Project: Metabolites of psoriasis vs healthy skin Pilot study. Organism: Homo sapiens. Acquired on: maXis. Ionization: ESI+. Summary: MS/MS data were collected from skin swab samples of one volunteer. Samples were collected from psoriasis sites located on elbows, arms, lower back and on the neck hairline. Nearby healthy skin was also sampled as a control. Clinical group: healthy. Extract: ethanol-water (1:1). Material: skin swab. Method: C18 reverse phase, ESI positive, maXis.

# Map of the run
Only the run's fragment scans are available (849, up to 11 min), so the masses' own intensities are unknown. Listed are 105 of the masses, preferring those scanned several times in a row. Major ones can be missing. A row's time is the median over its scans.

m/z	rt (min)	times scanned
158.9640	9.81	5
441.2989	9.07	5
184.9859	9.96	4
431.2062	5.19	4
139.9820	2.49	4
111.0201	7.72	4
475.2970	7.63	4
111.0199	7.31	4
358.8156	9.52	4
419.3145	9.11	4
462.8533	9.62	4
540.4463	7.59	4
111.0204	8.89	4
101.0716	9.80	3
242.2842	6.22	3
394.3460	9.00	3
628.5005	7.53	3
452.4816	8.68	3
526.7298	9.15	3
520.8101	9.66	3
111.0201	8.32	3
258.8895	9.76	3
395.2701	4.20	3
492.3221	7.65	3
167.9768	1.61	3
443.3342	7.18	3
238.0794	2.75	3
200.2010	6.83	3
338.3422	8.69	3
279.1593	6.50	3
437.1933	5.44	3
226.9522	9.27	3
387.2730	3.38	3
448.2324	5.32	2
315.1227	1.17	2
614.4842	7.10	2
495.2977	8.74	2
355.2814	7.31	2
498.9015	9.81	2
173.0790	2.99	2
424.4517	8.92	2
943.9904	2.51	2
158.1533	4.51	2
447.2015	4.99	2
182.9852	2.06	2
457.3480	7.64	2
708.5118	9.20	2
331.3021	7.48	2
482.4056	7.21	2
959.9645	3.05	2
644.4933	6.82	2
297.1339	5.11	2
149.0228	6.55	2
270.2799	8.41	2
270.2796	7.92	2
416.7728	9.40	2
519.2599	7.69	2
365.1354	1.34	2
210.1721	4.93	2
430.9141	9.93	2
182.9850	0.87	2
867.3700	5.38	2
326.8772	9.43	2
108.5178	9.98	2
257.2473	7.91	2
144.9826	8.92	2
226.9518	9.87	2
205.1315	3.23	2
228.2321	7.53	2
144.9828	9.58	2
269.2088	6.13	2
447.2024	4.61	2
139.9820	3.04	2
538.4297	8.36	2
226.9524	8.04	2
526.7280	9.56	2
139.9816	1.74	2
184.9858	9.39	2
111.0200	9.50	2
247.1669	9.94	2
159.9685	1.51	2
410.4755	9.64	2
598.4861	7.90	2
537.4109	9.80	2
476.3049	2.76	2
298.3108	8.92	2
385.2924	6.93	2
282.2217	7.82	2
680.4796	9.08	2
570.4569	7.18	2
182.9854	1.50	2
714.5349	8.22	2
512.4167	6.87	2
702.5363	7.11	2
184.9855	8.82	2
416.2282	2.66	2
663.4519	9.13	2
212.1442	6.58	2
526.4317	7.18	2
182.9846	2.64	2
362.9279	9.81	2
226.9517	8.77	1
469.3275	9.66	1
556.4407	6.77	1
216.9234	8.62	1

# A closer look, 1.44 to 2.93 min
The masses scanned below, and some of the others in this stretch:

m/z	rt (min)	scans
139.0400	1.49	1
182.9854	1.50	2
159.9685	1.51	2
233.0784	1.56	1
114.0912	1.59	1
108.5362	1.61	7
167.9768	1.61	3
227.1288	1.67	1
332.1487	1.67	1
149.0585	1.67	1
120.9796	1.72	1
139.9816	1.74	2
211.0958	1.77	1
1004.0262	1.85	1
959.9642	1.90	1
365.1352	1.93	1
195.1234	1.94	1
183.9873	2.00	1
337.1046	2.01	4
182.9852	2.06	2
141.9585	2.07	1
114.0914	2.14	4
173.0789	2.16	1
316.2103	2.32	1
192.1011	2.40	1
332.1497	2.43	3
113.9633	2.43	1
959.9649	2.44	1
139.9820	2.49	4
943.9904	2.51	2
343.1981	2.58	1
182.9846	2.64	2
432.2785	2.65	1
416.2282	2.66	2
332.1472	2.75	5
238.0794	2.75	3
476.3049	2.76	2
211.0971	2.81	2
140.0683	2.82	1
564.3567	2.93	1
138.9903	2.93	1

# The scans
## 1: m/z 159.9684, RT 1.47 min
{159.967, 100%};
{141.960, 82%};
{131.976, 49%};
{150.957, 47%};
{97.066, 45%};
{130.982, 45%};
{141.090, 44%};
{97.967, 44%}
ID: Likely inorganic or metal-containing ion.

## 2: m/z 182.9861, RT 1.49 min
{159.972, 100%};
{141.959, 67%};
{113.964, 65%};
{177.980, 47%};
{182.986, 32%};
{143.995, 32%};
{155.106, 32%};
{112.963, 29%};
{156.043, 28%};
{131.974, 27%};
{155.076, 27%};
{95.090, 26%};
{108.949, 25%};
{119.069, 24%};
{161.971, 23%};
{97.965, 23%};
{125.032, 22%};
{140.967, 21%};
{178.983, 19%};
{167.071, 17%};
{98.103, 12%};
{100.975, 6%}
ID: Likely inorganic or metal-containing ion.

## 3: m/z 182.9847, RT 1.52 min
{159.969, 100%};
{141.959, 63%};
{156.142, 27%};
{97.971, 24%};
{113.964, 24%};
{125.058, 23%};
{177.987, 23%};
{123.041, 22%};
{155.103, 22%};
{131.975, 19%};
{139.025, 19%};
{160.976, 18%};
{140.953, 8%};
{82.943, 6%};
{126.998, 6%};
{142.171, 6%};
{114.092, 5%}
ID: Likely inorganic or metal-containing ion.

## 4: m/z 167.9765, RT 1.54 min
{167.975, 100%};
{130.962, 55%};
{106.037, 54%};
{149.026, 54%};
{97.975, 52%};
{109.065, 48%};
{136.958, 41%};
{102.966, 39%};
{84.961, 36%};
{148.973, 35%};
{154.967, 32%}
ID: Likely inorganic or metal-containing ion.

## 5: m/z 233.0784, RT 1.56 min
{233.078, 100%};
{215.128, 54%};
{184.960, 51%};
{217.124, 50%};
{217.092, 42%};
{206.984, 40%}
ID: Best ion formula, uncertain: C11H14NaO4+. Another ion of the same compound would help confirm this. Some main peaks are unassigned, so the spectrum may be mixed.

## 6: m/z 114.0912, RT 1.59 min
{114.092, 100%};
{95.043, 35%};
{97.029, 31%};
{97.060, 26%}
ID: Composition C6H12NO+; not identified further. A better scan would help confirm this.

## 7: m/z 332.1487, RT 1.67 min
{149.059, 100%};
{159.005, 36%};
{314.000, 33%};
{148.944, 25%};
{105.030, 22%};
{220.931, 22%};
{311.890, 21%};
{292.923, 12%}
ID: Best ion formula, uncertain: C18H22NO5+. A better scan would help confirm this. Some main peaks are unassigned, so the spectrum may be mixed.

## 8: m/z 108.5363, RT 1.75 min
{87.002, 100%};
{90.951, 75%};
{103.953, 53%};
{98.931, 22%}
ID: Likely inorganic or metal-containing ion.

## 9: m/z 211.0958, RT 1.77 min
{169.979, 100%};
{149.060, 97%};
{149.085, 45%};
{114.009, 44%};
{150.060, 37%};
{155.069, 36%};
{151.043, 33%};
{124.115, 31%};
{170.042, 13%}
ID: Best ion formula, uncertain: C11H15O4+. A better scan would help confirm this.

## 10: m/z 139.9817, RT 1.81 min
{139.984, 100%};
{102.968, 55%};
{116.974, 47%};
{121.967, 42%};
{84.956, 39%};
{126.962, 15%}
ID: Likely inorganic or metal-containing ion.

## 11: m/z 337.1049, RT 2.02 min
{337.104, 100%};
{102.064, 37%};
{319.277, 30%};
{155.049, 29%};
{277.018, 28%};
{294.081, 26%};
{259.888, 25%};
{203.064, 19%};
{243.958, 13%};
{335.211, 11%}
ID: Best ion formula, uncertain: C18H18NaO5+. Another ion of the same compound would help confirm this.

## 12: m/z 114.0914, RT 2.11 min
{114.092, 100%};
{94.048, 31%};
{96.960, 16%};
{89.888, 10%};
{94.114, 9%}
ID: Best ion formula, uncertain: C6H12NO+.

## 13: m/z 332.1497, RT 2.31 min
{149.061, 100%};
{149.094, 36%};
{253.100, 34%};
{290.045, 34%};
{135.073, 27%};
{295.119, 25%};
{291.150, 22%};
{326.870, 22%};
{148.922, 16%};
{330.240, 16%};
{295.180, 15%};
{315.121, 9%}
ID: Best ion formula, uncertain: C18H22NO5+. Some main peaks are unassigned, so the spectrum may be mixed.

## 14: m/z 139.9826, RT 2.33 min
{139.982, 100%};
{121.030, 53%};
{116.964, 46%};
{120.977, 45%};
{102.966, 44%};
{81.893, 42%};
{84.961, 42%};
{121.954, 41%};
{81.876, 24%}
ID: Likely inorganic or metal-containing ion.

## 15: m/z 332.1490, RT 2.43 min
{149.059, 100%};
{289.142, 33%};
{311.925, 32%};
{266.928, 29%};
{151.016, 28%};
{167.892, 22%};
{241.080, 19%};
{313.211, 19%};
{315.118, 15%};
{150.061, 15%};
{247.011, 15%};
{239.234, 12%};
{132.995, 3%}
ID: Best ion formula, uncertain: C18H22NO5+. Some main peaks are unassigned, so the spectrum may be mixed.

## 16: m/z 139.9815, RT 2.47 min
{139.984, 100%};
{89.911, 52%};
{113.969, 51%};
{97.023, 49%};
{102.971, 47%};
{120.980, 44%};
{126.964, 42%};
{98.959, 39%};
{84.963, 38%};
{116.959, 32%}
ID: Likely inorganic or metal-containing ion.

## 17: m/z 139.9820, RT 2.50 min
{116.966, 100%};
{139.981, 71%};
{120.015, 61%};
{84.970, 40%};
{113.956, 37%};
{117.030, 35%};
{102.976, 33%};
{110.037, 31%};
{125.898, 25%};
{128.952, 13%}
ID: Likely inorganic or metal-containing ion.

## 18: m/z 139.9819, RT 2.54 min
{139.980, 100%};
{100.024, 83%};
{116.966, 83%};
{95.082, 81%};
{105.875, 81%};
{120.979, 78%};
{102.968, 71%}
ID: Likely inorganic or metal-containing ion.

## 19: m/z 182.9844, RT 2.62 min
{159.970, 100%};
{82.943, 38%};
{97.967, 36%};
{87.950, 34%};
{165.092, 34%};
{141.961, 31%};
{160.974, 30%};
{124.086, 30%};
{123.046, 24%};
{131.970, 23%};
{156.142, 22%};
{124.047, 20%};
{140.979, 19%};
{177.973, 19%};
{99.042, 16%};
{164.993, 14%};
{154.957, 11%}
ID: Likely inorganic or metal-containing ion.

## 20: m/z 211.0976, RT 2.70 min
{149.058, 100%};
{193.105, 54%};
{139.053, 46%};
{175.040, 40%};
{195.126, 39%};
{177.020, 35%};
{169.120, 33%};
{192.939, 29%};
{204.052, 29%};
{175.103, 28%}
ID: Best ion formula, uncertain: C11H15O4+. A better scan would help confirm this. Some main peaks are unassigned, so the spectrum may be mixed.

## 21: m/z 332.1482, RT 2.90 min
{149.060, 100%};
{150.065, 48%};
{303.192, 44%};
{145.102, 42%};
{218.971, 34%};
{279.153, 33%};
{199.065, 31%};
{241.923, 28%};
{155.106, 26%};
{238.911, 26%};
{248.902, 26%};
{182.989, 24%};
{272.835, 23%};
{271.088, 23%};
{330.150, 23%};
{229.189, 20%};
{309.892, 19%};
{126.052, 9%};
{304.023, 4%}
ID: Best ion formula, uncertain: C18H22NO5+. A better scan would help confirm this. Some main peaks are unassigned, so the spectrum may be mixed.

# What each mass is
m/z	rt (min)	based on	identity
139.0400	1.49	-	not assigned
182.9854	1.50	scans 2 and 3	probably an inorganic or metal-containing ion
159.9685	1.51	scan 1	probably an inorganic or metal-containing ion
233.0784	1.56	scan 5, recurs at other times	tentatively C11H14NaO4+ (the spectrum may be mixed) (perhaps background, or a peak's tail)
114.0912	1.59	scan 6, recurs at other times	probably C6H12NO+ (perhaps background, or a peak's tail)
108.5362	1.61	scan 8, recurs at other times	probably an inorganic or metal-containing ion (perhaps background, or a peak's tail)
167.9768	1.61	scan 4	probably an inorganic or metal-containing ion
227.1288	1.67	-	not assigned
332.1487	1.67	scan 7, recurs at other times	tentatively C18H22NO5+ (the spectrum may be mixed) (perhaps background, or a peak's tail)
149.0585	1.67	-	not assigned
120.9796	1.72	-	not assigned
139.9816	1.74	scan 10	probably an inorganic or metal-containing ion
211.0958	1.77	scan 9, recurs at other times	tentatively C11H15O4+ (perhaps background, or a peak's tail)
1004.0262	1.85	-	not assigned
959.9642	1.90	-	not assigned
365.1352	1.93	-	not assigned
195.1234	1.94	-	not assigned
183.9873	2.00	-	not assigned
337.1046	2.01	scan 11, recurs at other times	tentatively C18H18NaO5+ (perhaps background, or a peak's tail)
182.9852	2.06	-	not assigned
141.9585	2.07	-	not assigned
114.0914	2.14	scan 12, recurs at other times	tentatively C6H12NO+ (perhaps background, or a peak's tail)
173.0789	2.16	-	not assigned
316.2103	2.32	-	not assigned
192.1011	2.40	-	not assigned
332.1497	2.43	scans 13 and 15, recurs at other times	tentatively C18H22NO5+ (the spectrum may be mixed) (perhaps background, or a peak's tail)
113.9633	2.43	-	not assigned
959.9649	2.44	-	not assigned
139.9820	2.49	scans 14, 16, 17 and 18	probably an inorganic or metal-containing ion
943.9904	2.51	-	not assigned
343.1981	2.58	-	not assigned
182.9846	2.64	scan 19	probably an inorganic or metal-containing ion
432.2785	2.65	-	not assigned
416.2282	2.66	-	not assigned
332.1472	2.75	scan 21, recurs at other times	tentatively C18H22NO5+ (the spectrum may be mixed) (perhaps background, or a peak's tail)
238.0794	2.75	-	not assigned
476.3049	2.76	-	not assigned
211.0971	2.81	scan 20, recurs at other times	tentatively C11H15O4+ (the spectrum may be mixed) (perhaps background, or a peak's tail)
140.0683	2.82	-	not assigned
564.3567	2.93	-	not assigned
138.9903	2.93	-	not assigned